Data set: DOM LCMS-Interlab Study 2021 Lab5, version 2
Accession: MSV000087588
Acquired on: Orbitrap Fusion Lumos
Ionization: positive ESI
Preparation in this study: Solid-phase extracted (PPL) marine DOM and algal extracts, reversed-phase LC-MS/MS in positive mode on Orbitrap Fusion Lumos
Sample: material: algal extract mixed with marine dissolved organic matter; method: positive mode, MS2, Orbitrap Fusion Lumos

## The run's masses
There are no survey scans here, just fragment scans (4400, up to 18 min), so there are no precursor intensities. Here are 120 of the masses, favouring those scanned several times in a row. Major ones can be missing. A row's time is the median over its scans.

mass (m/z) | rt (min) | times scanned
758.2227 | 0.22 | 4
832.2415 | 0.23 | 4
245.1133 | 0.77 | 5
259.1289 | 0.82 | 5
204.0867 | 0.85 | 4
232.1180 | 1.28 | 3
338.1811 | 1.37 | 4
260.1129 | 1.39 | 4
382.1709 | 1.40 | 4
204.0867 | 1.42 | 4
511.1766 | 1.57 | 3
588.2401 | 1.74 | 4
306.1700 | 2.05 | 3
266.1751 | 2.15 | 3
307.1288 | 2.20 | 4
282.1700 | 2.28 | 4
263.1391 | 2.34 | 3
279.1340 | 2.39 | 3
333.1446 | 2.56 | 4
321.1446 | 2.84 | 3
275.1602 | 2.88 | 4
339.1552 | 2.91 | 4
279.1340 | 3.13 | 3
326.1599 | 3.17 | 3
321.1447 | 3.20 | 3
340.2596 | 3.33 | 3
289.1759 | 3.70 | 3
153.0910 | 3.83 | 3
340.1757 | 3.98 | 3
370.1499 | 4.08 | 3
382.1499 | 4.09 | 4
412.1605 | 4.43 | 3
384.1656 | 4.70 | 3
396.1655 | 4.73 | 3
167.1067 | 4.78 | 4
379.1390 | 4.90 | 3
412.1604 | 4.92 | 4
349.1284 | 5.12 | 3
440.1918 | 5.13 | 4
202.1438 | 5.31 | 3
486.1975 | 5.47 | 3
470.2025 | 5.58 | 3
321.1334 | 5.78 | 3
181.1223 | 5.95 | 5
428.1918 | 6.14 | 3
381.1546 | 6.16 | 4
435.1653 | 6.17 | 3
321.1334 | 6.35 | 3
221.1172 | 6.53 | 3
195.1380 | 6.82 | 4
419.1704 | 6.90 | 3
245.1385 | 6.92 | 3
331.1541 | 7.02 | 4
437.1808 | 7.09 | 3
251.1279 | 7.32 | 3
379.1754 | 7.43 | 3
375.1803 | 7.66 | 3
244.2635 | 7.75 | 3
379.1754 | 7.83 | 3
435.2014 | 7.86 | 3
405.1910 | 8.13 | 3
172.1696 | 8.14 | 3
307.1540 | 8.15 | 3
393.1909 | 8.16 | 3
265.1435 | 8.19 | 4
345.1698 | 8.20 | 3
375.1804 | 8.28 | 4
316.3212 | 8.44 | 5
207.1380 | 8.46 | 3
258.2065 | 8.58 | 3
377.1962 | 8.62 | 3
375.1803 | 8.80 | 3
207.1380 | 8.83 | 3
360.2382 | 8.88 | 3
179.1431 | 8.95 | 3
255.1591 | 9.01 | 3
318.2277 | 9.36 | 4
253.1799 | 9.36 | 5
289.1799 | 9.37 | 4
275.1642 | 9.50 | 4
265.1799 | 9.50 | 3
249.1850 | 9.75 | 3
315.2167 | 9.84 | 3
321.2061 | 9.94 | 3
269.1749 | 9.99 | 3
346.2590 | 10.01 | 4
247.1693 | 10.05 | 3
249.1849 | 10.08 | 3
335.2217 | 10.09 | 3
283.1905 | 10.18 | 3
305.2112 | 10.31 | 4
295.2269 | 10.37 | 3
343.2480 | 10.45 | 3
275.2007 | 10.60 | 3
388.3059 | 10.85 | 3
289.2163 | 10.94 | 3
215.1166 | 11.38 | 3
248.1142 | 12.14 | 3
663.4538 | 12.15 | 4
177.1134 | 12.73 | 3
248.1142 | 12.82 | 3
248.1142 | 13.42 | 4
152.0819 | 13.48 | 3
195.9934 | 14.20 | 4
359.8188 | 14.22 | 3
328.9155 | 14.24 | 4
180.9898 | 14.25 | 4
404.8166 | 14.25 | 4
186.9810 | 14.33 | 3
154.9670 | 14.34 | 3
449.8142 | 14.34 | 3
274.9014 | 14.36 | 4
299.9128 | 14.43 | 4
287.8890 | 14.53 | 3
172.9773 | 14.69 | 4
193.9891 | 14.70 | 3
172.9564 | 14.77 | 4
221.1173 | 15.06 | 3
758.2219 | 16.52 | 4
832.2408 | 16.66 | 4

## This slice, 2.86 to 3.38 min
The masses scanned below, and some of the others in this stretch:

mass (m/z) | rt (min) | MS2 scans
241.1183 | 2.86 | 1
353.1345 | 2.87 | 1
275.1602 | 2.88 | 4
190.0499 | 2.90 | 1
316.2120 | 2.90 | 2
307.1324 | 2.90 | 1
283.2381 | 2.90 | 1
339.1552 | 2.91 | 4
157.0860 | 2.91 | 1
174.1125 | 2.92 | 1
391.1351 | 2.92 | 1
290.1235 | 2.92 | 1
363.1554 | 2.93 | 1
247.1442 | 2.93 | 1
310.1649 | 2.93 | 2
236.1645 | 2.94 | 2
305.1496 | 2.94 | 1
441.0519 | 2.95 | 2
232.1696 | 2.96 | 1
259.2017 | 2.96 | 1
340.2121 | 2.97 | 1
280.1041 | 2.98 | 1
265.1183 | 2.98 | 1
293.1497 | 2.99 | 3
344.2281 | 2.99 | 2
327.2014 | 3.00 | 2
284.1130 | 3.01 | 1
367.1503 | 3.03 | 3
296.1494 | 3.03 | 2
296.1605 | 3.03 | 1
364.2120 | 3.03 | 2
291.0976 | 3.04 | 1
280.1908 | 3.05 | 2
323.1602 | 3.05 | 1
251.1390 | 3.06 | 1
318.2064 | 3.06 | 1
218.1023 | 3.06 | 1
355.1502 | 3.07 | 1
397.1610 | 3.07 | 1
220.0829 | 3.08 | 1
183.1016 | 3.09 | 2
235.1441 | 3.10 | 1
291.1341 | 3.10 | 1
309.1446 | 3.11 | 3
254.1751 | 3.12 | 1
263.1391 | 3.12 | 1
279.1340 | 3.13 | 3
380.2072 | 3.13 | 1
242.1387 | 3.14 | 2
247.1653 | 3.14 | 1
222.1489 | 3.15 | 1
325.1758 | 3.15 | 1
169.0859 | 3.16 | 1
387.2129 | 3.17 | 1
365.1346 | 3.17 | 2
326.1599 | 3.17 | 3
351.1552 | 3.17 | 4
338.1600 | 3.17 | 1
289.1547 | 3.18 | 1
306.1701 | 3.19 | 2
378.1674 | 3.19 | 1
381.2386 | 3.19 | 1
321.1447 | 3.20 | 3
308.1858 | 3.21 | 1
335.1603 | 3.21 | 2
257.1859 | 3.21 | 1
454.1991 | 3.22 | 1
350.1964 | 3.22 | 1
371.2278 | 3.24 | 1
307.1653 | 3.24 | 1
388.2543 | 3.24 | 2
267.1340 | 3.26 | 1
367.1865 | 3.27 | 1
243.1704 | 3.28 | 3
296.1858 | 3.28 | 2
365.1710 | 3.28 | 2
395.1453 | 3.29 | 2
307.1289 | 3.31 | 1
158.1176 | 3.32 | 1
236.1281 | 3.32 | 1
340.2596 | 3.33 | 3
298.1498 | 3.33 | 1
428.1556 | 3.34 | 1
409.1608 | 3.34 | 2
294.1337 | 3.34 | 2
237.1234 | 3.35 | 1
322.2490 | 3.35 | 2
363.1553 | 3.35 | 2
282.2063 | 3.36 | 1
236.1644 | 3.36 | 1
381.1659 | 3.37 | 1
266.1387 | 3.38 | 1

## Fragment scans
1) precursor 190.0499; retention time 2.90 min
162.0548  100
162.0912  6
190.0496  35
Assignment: [M+H]+ of C10H7NO3; best candidate, uncertain: Kynurenic acid, O=C(O)c1cc(=O)c2ccccc2[nH]1. Confidence 0.59.
Peak assignments: 162.0548: C9H8NO2+ | 190.0496: precursor
Structure candidates for C10H7NO3 [M+H]+, most likely first: Kynurenic acid, O=C(O)c1cc(=O)c2ccccc2[nH]1 0.59 | 8-hydroxy-2-quinolinecarboxylic acid, O=C(O)c1ccc2cccc(O)c2n1 0.05 | none of these 0.36

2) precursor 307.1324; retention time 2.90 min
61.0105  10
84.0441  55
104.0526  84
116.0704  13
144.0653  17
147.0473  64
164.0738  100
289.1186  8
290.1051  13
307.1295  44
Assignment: Ion formula C12H23N2O5S+; adduct and structure open. Confidence 1.00. Class: Carboxylic acids and derivatives.
Peak assignments: 61.0105: C2H5S+ | 84.0441: C4H6NO+ | 104.0526: C4H10NS+ | 116.0704: C5H10NO2+ | 144.0653: C6H10NO3+ | 147.0473: C6H11O2S+ | 164.0738: C6H14NO2S+ | 290.1051: C12H20NO5S+ | 307.1295: precursor

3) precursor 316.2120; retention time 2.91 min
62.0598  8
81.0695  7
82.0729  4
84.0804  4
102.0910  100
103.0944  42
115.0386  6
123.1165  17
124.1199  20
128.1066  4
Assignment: Ion C16H30NO5+, likely [M+H]+ of C16H29NO5; structure open. Confidence 0.87.
Peak assignments: 62.0598: C2H8NO+ | 81.0695: C6H9+ | 84.0804: C5H10N+ | 102.0910: C5H12NO+ | 115.0386: C5H7O3+ | 123.1165: C9H15+
Structure candidates for C16H29NO5 [M+H]+, most likely first: COC(=O)CCC(=O)OCCN1C(C)(C)CC(O)CC1(C)C 0.11 | CC1(C)CC(OC(=O)CCCC(=O)O)CC(C)(C)N1CCO (in silico) 0.03 | COC(=O)CCC(=O)OC1CC(C)(C)N(CCO)C(C)(C)C1 (in silico) 0.03 | none of these 0.83

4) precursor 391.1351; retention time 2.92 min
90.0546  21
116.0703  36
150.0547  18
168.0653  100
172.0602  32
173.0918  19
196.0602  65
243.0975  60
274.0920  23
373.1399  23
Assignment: Tentative composition C15H23N2O10+. Confidence 0.73.
Peak assignments: 90.0546: C3H8NO2+ | 116.0703: C5H10NO2+ | 150.0547: C8H8NO2+ | 168.0653: C8H10NO3+ | 172.0602: C7H10NO4+ | 173.0918: C7H13N2O3+ | 196.0602: C9H10NO4+ | 243.0975: C10H15N2O5+ | 274.0920: C11H16NO7+

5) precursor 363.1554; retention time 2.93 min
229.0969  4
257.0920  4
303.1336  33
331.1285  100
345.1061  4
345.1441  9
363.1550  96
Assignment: Ion C18H23N2O6+, likely [M+H]+ of C18H22N2O6; structure open. Confidence 0.96.
Peak assignments: 229.0969: C13H13N2O2+ | 257.0920: C14H13N2O3+ | 303.1336: C16H19N2O4+ | 331.1285: C17H19N2O5+ | 345.1441: C18H21N2O5+ | 363.1550: precursor

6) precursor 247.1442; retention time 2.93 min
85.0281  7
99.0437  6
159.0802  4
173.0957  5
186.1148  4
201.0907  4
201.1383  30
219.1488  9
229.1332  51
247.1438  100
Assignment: Ion formula C14H19N2O2+; adduct and structure open. Confidence 0.98.
Peak assignments: 85.0281: C4H5O2+ | 99.0437: C5H7O2+ | 159.0802: C11H11O+ | 173.0957: C12H13O+ | 201.0907: C13H13O2+ | 201.1383: C13H17N2+ | 219.1488: C13H19N2O+ | 229.1332: C14H17N2O+ | 247.1438: precursor

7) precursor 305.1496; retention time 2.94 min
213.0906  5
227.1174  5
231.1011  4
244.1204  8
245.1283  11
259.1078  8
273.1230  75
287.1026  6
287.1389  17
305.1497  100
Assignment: Ion formula C16H21N2O4+; adduct and structure open. Confidence 0.99.
Peak assignments: 213.0906: C14H13O2+ | 227.1174: C14H15N2O+ | 231.1011: C14H15O3+ | 244.1204: C14H16N2O2+• | 245.1283: C14H17N2O2+ | 259.1078: C14H15N2O3+ | 273.1230: C15H17N2O3+ | 287.1389: C16H19N2O3+ | 305.1497: precursor

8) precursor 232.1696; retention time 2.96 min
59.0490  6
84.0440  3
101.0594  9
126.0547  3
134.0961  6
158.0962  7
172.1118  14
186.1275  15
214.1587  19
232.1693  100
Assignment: Ion C15H22NO+, likely [M+H]+ of C15H21NO; structure open. Confidence 0.83.
Peak assignments: 59.0490: C3H7O+ | 84.0440: C4H6NO+ | 134.0961: C9H12N+ | 158.0962: C11H12N+ | 172.1118: C12H14N+ | 186.1275: C13H16N+ | 214.1587: C15H20N+ | 232.1693: precursor

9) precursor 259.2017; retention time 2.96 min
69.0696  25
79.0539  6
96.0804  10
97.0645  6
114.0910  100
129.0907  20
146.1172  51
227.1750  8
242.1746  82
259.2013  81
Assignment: Ion C13H27N2O3+, likely [M+H]+ of C13H26N2O3; structure open. Confidence 0.99. Class: Fatty Acyls.
Peak assignments: 69.0696: C5H9+ | 79.0539: C6H7+ | 96.0804: C6H10N+ | 97.0645: C6H9O+ | 114.0910: C6H12NO+ | 129.0907: C7H13O2+ | 146.1172: C7H16NO2+ | 227.1750: C12H23N2O2+ | 242.1746: C13H24NO3+ | 259.2013: precursor
Structure candidates for C13H26N2O3 [M+H]+, most likely first: methyl 6-(6-aminohexanoylamino)hexanoate, COC(=O)CCCCCNC(=O)CCCCCN (in silico) 0.14 | none of these 0.86

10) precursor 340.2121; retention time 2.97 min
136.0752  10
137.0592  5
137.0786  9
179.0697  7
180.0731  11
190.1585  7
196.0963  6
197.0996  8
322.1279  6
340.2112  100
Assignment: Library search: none. No formula scored well. By mass alone: 136.0752 C8H10NO+.

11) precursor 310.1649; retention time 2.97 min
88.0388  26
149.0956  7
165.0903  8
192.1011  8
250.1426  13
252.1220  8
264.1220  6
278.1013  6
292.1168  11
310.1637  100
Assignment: Ion formula C16H24NO5+; adduct and structure open. Confidence 1.00.
Peak assignments: 88.0388: C3H6NO2+ | 149.0956: C10H13O+ | 165.0903: C10H13O2+ | 192.1011: C11H14NO2+ | 250.1426: C14H20NO3+ | 252.1220: C13H18NO4+ | 264.1220: C14H18NO4+ | 310.1637: precursor

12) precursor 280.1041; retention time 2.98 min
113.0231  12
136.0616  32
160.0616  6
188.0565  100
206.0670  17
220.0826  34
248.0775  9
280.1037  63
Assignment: Ion C11H14N5O4+, likely [M+H]+ of C11H13N5O4; structure open. Confidence 0.97. Class: Carboxylic acids and derivatives.
Peak assignments: 113.0231: C5H5O3+ | 136.0616: C5H6N5+ | 160.0616: C7H6N5+ | 188.0565: C8H6N5O+ | 206.0670: C8H8N5O2+ | 220.0826: C9H10N5O2+ | 248.0775: C10H10N5O3+ | 280.1037: precursor
Structure candidates for C11H13N5O4 [M+H]+, most likely first: COC(=O)CC(Nc1ncnc2nc[nH]c12)C(=O)OC (in silico) 0.17 | none of these 0.83

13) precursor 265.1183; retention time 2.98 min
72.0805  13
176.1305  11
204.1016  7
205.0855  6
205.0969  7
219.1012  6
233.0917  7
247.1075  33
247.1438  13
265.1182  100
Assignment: Ion formula C13H17N2O4+; adduct and structure open. Confidence 0.95.
Peak assignments: 72.0805: C4H10N+ | 176.1305: C11H16N2+• | 204.1016: C12H14NO2+ | 205.0855: C12H13O3+ | 205.0969: C11H13N2O2+ | 233.0917: C12H13N2O3+ | 247.1075: C13H15N2O3+ | 265.1182: precursor

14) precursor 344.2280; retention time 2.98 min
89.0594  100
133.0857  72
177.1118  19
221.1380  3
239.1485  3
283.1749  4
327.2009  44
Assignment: Best structure, with high confidence: heptaethylene glycol, OCCOCCOCCOCCOCCOCCOCCO (C14H30O8, [M+NH4]+). Confidence 0.96. Class: Organooxygen compounds.
Peak assignments: 89.0594: C4H9O2+ (*CCOCCO) | 133.0857: C6H13O3+ (*CCOCCOCCO) | 177.1118: C8H17O4+ (*CCOCCOCCOCCO) | 327.2009: C14H31O8+
Structure candidates for C14H30O8 [M+NH4]+, most likely first: heptaethylene glycol, OCCOCCOCCOCCOCCOCCOCCO 0.96 | none of these 0.04

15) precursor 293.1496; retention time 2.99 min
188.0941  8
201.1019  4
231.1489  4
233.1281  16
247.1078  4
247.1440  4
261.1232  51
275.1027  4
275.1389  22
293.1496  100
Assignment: Ion formula C15H21N2O4+; adduct and structure open. Confidence 0.99.
Peak assignments: 188.0941: C11H12N2O+• | 201.1019: C12H13N2O+ | 231.1489: C14H19N2O+ | 233.1281: C13H17N2O2+ | 247.1078: C13H15N2O3+ | 247.1440: C14H19N2O2+ | 261.1232: C14H17N2O3+ | 275.1389: C15H19N2O3+ | 293.1496: precursor

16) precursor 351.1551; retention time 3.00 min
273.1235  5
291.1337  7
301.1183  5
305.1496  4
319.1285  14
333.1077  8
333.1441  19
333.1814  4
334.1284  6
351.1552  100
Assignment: Ion formula C17H23N2O6+; adduct and structure open. Confidence 1.00.
Peak assignments: 273.1235: C15H17N2O3+ | 291.1337: C15H19N2O4+ | 301.1183: C16H17N2O4+ | 305.1496: C16H21N2O4+ | 319.1285: C16H19N2O5+ | 333.1441: C17H21N2O5+ | 334.1284: C17H20NO6+ | 351.1552: precursor

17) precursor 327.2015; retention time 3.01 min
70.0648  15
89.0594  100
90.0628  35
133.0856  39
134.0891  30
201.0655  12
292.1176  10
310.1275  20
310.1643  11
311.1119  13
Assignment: Comes out with scan 14, and the two masses fit one molecule, C14H30O8, as [M+NH4]+ there and [M+H]+ here. Without that clue: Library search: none. No formula scored well. By mass alone: 133.0856 C6H13O3+, 89.0594 C4H9O2+, 70.0648 C4H8N+.

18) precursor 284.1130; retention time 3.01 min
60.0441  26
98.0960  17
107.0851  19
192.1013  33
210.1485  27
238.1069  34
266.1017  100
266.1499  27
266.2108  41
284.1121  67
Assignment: Ion C13H18NO6+, likely [M+H]+ of C13H17NO6; structure open. Confidence 0.85.
Peak assignments: 60.0441: C2H6NO+ | 98.0960: C6H12N+ | 107.0851: C8H11+ | 192.1013: C11H14NO2+ | 238.1069: C12H16NO4+ | 266.1017: C13H16NO5+ | 284.1121: precursor

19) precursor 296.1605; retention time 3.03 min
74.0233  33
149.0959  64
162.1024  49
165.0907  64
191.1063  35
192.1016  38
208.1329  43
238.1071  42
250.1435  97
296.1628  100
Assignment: Tentative composition C14H22N3O4+. Confidence 0.52.
Peak assignments: 74.0233: C2H4NO2+ | 149.0959: C10H13O+ | 162.1024: C9H12N3+ | 165.0907: C10H13O2+ | 191.1063: C12H15O2+ | 192.1016: C11H14NO2+ | 208.1329: C12H18NO2+ | 238.1071: C12H16NO4+ | 296.1628: precursor

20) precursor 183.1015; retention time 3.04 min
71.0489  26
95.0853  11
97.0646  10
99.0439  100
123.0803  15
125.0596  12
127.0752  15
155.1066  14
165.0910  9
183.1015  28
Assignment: Ion formula C10H15O3+; adduct and structure open. Confidence 1.00.
Peak assignments: 71.0489: C4H7O+ | 95.0853: C7H11+ | 97.0646: C6H9O+ | 99.0439: C5H7O2+ | 123.0803: C8H11O+ | 125.0596: C7H9O2+ | 127.0752: C7H11O2+ | 155.1066: C9H15O2+ | 165.0910: C10H13O2+ | 183.1015: precursor

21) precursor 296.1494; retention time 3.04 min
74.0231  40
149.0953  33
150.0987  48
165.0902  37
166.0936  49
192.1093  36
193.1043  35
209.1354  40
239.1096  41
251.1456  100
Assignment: Ion formula C15H22NO5+; adduct and structure open. This scan alone may not settle the call. Much of the strong signal is not assigned to this ion.

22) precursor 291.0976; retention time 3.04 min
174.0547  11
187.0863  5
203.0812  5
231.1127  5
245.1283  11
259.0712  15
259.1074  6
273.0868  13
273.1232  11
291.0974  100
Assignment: Tentative composition C14H15N2O5+. Possibly formed in the source. Confidence 0.85.
Peak assignments: 174.0547: C10H8NO2+ | 187.0863: C11H11N2O+ | 203.0812: C11H11N2O2+ | 259.0712: C13H11N2O4+ | 273.0868: C14H13N2O4+ | 291.0974: precursor

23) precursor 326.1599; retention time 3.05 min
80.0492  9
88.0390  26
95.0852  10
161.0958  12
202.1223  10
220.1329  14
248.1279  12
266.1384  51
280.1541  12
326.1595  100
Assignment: Level 3: related to the [M+H]+ ion of 3-Pyrrolidineacetic acid, 2-carboxy-4-[(1Z,3E,5R)-5-carboxy-1-methyl-1,3-hexadien-1-yl]-, (2S,3S,4S)-, CC(=CC=CC(C)C(=O)O)C1CNC(C(=O)O)C1CC(=O)O, with +CH2 (+14.0157 Da). 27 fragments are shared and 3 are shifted. That gives C16H23NO6 ([M+H]+). Suggests one more CH2 (methylated form or homolog). The scaffold is a hypothesis.
Peak assignments: 80.0492: C5H6N+ | 88.0390: C3H6NO2+ | 95.0852: C7H11+ | 161.0958: C11H13O+ | 202.1223: C13H16NO+ | 220.1329: C13H18NO2+ | 248.1279: C14H18NO3+ | 266.1384: C14H20NO4+ | 280.1541: C15H22NO4+ | 326.1595: precursor

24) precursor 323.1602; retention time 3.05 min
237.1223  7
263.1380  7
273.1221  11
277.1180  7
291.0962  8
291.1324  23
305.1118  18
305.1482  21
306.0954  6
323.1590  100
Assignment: Tentative composition C16H23N2O5+. Confidence 0.81.
Peak assignments: 237.1223: C12H17N2O3+ | 263.1380: C14H19N2O3+ | 273.1221: C15H17N2O3+ | 277.1180: C14H17N2O4+ | 291.1324: C15H19N2O4+ | 305.1482: C16H21N2O4+ | 323.1590: precursor

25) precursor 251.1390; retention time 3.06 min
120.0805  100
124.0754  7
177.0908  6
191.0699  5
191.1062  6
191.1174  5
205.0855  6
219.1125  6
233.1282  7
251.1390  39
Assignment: Ion formula C13H19N2O3+; adduct and structure open. Confidence 1.00. Class: Carboxylic acids and derivatives.
Peak assignments: 120.0805: C8H10N+ | 124.0754: C7H10NO+ | 177.0908: C11H13O2+ | 191.0699: C11H11O3+ | 191.1062: C12H15O2+ | 191.1174: C11H15N2O+ | 205.0855: C12H13O3+ | 219.1125: C12H15N2O2+ | 233.1282: C13H17N2O2+ | 251.1390: precursor

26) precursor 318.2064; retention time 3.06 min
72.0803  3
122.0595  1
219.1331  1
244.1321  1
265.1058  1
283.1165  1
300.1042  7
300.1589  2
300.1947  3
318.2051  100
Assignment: Tentative composition C19H28NO3+. Confidence 0.86.
Peak assignments: 72.0803: C4H10N+ | 122.0595: C7H8NO+ | 244.1321: C15H18NO2+ | 300.1947: C19H26NO2+ | 318.2051: precursor

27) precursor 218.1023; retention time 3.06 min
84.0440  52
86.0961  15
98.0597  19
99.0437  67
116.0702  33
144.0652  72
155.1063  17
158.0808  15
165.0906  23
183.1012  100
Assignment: Ion C9H16NO5+, likely [M+H]+ of C9H15NO5; structure open. Confidence 0.94. Class: Carboxylic acids and derivatives.
Peak assignments: 84.0440: C4H6NO+ | 86.0961: C5H12N+ | 98.0597: C5H8NO+ | 99.0437: C5H7O2+ | 116.0702: C5H10NO2+ | 144.0652: C6H10NO3+ | 158.0808: C7H12NO3+
Structure candidates for C9H15NO5 [M+H]+, most likely first: dimethyl (2S)-2-acetamidopentanedioate, COC(=O)CCC(NC(C)=O)C(=O)OC 0.45 | 2-(butanoylamino)pentanedioic acid, CCCC(=O)NC(CCC(=O)O)C(=O)O 0.16 | none of these 0.39

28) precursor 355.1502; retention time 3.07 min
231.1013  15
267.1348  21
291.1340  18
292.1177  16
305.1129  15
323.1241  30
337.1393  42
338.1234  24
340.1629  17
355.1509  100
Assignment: Tentative composition C16H23N2O7+. Confidence 0.88.
Peak assignments: 231.1013: C14H15O3+ | 291.1340: C15H19N2O4+ | 292.1177: C15H18NO5+ | 305.1129: C15H17N2O5+ | 323.1241: C15H19N2O6+ | 337.1393: C16H21N2O6+ | 338.1234: C16H20NO7+ | 355.1509: precursor

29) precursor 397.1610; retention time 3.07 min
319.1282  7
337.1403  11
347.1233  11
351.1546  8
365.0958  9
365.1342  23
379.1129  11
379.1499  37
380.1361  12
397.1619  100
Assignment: Ion formula C18H25N2O8+; adduct and structure open. Another ion of the same compound would help confirm this. Confidence 0.96.
Peak assignments: 319.1282: C16H19N2O5+ | 347.1233: C17H19N2O6+ | 351.1546: C17H23N2O6+ | 365.1342: C17H21N2O7+ | 379.1499: C18H23N2O7+ | 397.1619: precursor

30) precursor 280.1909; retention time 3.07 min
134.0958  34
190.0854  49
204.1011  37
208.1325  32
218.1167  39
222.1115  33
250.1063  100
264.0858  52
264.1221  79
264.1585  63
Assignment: Tentative composition C16H26NO3+. Confidence 0.89.
Peak assignments: 134.0958: C9H12N+ | 208.1325: C12H18NO2+ | 218.1167: C13H16NO2+ | 222.1115: C12H16NO3+ | 264.1585: C15H22NO3+

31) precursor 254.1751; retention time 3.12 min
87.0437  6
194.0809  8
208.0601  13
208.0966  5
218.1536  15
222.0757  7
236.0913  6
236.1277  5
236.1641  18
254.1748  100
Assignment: Ion formula C14H24NO3+; adduct and structure open. Confidence 0.99.
Peak assignments: 87.0437: C4H7O2+ | 218.1536: C14H20NO+ | 236.1641: C14H22NO2+ | 254.1748: precursor

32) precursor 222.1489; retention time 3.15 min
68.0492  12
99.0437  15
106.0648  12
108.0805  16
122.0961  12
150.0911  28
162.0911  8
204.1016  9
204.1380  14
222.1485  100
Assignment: Ion formula C13H20NO2+; adduct and structure open. Confidence 1.00.
Peak assignments: 68.0492: C4H6N+ | 99.0437: C5H7O2+ | 106.0648: C7H8N+ | 108.0805: C7H10N+ | 122.0961: C8H12N+ | 150.0911: C9H12NO+ | 162.0911: C10H12NO+ | 204.1380: C13H18NO+ | 222.1485: precursor

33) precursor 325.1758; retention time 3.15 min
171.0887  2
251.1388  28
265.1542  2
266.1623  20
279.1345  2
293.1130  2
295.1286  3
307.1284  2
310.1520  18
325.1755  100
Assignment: Tentative composition C16H25N2O5+. Confidence 0.69.
Peak assignments: 251.1388: C13H19N2O3+ | 265.1542: C14H21N2O3+ | 266.1623: C14H22N2O3+• | 295.1286: C14H19N2O5+ | 310.1520: C15H22N2O5+• | 325.1755: precursor

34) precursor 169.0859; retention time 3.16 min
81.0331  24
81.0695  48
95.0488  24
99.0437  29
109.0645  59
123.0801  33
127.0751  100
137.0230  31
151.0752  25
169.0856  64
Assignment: Ion formula C9H13O3+; adduct and structure open. Confidence 1.00.
Peak assignments: 81.0331: C5H5O+ | 81.0695: C6H9+ | 95.0488: C6H7O+ | 99.0437: C5H7O2+ | 109.0645: C7H9O+ | 123.0801: C8H11O+ | 127.0751: C7H11O2+ | 151.0752: C9H11O2+ | 169.0856: precursor

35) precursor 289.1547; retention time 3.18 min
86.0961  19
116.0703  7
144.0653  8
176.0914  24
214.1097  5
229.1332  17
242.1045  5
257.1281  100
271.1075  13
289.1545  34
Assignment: Ion formula C16H21N2O3+; adduct and structure open. Confidence 1.00.
Peak assignments: 86.0961: C5H12N+ | 116.0703: C5H10NO2+ | 144.0653: C6H10NO3+ | 229.1332: C14H17N2O+ | 257.1281: C15H17N2O2+ | 289.1545: precursor

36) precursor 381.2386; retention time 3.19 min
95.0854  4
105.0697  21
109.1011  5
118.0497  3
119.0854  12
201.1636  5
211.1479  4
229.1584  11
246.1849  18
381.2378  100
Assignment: Tentative composition C20H33N2O5+. Another ion of the same compound would help confirm this. Confidence 0.71.
Peak assignments: 95.0854: C7H11+ | 105.0697: C8H9+ | 109.1011: C8H13+ | 118.0497: C4H8NO3+ | 119.0854: C9H11+ | 201.1636: C15H21+ | 229.1584: C16H21O+ | 246.1849: C16H24NO+ | 381.2378: precursor

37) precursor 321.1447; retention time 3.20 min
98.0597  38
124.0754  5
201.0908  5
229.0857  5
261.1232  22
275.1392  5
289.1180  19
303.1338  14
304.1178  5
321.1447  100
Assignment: Ion formula C16H21N2O5+; adduct and structure open. Confidence 0.99.
Peak assignments: 98.0597: C5H8NO+ | 124.0754: C7H10NO+ | 201.0908: C13H13O2+ | 229.0857: C14H13O3+ | 261.1232: C14H17N2O3+ | 275.1392: C15H19N2O3+ | 289.1180: C15H17N2O4+ | 303.1338: C16H19N2O4+ | 304.1178: C16H18NO5+ | 321.1447: precursor

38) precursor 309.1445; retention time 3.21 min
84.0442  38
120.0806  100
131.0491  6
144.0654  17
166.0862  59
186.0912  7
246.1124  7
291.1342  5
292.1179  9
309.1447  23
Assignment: Ion C15H21N2O5+, likely [M+H]+ of C15H20N2O5; structure open. Confidence 0.99.
Peak assignments: 84.0442: C4H6NO+ | 120.0806: C8H10N+ | 131.0491: C9H7O+ | 144.0654: C6H10NO3+ | 166.0862: C9H12NO2+ | 186.0912: C12H12NO+ | 246.1124: C14H16NO3+ | 291.1342: C15H19N2O4+ | 292.1179: C15H18NO5+ | 309.1447: precursor
Structure candidates for C15H20N2O5 [M+H]+, most likely first: COC(=O)C(N)CCC(=O)NC(Cc1ccccc1)C(=O)O (in silico) 0.16 | none of these 0.84

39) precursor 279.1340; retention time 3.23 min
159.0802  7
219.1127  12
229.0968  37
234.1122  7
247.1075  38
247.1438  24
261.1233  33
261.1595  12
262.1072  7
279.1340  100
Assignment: Tentative composition C14H19N2O4+. Confidence 0.90.
Peak assignments: 159.0802: C11H11O+ | 219.1127: C12H15N2O2+ | 229.0968: C13H13N2O2+ | 234.1122: C13H16NO3+ | 247.1075: C13H15N2O3+ | 261.1233: C14H17N2O3+ | 262.1072: C14H16NO4+ | 279.1340: precursor

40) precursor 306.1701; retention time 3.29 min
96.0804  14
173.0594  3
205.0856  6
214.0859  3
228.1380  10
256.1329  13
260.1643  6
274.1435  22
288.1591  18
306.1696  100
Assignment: Ion C17H24NO4+, likely [M+H]+ of C17H23NO4; structure open. Confidence 0.88.
Peak assignments: 96.0804: C6H10N+ | 173.0594: C11H9O2+ | 205.0856: C12H13O3+ | 228.1380: C15H18NO+ | 256.1329: C16H18NO2+ | 260.1643: C16H22NO2+ | 274.1435: C16H20NO3+ | 288.1591: C17H22NO3+ | 306.1696: precursor

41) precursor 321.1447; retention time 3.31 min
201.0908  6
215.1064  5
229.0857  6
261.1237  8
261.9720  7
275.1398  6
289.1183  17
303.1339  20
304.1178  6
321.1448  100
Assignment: Ion formula C16H21N2O5+; adduct and structure open. Confidence 0.97.
Peak assignments: 201.0908: C13H13O2+ | 215.1064: C14H15O2+ | 229.0857: C14H13O3+ | 261.1237: C14H17N2O3+ | 289.1183: C15H17N2O4+ | 303.1339: C16H19N2O4+ | 304.1178: C16H18NO5+ | 321.1448: precursor

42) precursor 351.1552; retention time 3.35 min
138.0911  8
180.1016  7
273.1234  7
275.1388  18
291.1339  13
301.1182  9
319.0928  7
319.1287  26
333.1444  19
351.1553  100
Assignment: Ion formula C17H23N2O6+; adduct and structure open. Confidence 1.00.
Peak assignments: 138.0911: C8H12NO+ | 180.1016: C10H14NO2+ | 273.1234: C15H17N2O3+ | 275.1388: C15H19N2O3+ | 291.1339: C15H19N2O4+ | 301.1182: C16H17N2O4+ | 319.1287: C16H19N2O5+ | 333.1444: C17H21N2O5+ | 351.1553: precursor

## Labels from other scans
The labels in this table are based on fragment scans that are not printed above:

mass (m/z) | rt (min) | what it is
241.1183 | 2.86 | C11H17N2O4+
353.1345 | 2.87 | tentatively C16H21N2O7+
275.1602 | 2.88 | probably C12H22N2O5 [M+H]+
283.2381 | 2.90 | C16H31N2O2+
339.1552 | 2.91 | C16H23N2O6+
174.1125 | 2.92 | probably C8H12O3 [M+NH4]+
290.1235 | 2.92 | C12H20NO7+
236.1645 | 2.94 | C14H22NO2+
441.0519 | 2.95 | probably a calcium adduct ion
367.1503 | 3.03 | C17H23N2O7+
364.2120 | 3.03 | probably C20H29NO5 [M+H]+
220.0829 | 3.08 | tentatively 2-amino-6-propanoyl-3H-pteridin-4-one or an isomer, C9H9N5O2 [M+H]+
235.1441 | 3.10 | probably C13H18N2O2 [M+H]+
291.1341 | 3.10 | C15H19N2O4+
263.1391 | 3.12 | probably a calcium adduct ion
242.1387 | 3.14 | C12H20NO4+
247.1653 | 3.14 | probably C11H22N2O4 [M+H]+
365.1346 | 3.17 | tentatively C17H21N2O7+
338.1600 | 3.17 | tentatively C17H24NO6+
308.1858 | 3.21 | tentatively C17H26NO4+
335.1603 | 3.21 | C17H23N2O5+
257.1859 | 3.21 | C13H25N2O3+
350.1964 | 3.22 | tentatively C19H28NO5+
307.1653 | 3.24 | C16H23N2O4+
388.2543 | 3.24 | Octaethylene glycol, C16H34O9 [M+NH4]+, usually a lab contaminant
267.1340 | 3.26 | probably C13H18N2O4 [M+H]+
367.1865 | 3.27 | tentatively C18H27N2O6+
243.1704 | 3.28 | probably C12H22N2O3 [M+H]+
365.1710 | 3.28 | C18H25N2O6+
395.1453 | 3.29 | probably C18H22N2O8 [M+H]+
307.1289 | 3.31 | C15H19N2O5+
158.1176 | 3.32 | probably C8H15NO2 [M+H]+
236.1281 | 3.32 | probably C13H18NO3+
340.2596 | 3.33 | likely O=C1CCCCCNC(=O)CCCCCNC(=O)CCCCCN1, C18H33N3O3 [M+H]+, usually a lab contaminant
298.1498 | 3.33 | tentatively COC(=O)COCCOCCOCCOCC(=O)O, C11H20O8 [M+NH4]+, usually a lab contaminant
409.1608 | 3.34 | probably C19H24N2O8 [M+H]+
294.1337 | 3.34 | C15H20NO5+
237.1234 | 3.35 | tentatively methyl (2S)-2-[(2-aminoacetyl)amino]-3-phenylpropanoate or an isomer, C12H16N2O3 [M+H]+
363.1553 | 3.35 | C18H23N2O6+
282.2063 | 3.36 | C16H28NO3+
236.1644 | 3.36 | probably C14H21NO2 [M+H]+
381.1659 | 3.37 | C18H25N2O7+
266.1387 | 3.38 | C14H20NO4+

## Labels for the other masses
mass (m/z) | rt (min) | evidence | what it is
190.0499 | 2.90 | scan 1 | tentatively Kynurenic acid, C10H7NO3 [M+H]+
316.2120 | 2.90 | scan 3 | probably C16H29NO5 [M+H]+
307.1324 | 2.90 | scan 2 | C12H23N2O5S+
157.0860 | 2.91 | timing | probably [M+H]+ of the molecule that gives 174.1125 (C8H12O3)
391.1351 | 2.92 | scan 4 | tentatively C15H23N2O10+
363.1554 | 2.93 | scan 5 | probably C18H22N2O6 [M+H]+
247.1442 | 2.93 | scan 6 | C14H19N2O2+
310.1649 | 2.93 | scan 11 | C16H24NO5+
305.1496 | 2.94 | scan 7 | C16H21N2O4+
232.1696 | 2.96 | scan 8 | probably C15H21NO [M+H]+
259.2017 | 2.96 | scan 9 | probably C13H26N2O3 [M+H]+
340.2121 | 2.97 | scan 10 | no label
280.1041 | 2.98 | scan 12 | probably C11H13N5O4 [M+H]+
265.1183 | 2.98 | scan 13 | C13H17N2O4+
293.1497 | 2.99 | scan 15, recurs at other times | C15H21N2O4+ (perhaps background, or a peak's tail)
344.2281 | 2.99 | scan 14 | heptaethylene glycol, C14H30O8 [M+NH4]+, usually a lab contaminant
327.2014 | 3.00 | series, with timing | probably [M+H]+ of the molecule that gives 344.2281 (heptaethylene glycol), usually a lab contaminant
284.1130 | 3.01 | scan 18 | probably C13H17NO6 [M+H]+
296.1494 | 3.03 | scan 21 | probably C15H22NO5+ (the spectrum may be mixed)
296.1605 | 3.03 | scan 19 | tentatively C14H22N3O4+
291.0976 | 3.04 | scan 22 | tentatively C14H15N2O5+
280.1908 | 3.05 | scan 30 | tentatively C16H26NO3+
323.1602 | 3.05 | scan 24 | tentatively C16H23N2O5+
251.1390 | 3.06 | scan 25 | C13H19N2O3+
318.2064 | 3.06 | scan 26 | tentatively C19H28NO3+
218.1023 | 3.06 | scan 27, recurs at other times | probably C9H15NO5 [M+H]+ (perhaps background, or a peak's tail)
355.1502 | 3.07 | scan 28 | tentatively C16H23N2O7+
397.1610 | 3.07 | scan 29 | probably C18H25N2O8+
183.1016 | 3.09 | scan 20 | C10H15O3+
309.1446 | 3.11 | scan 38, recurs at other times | probably C15H20N2O5 [M+H]+ (perhaps background, or a peak's tail)
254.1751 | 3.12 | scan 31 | C14H24NO3+
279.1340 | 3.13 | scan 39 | tentatively C14H19N2O4+
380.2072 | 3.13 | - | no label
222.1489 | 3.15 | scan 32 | C13H20NO2+
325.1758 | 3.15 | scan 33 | tentatively C16H25N2O5+
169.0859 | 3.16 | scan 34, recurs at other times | C9H13O3+ (perhaps background, or a peak's tail)
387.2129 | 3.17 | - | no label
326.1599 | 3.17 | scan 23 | probably C16H23NO6 [M+H]+
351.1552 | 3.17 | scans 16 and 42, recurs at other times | C17H23N2O6+ (perhaps background, or a peak's tail)
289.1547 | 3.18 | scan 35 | C16H21N2O3+
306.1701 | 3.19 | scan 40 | probably C17H23NO4 [M+H]+
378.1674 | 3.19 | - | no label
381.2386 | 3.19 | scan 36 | tentatively C20H33N2O5+
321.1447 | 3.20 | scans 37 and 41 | C16H21N2O5+
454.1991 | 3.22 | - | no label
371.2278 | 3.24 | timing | probably [M+H]+ of the molecule that gives 388.2543 (Octaethylene glycol), usually a lab contaminant
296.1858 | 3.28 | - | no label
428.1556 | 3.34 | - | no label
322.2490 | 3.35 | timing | probably [M+H-H2O]+ of the molecule that gives 340.2596 (likely O=C1CCCCCNC(=O)CCCCCNC(=O)CCCCCN1), usually a lab contaminant

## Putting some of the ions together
- At 2.92 min, 2 masses probably come from one molecule, C8H12O3: 174.1125 [M+NH4]+ and 157.0860 [M+H]+.
- At 2.99 min, 2 masses probably come from one molecule, heptaethylene glycol (C14H30O8), usually a lab contaminant: 344.2281 [M+NH4]+ and 327.2014 [M+H]+.
- At 3.24 min, 2 masses probably come from one molecule, Octaethylene glycol (C16H34O9), usually a lab contaminant: 388.2543 [M+NH4]+ and 371.2278 [M+H]+.
- At 3.33 min, 2 masses probably come from one molecule, likely O=C1CCCCCNC(=O)CCCCCNC(=O)CCCCCN1 (C18H33N3O3), usually a lab contaminant: 340.2596 [M+H]+ and 322.2490 [M+H-H2O]+.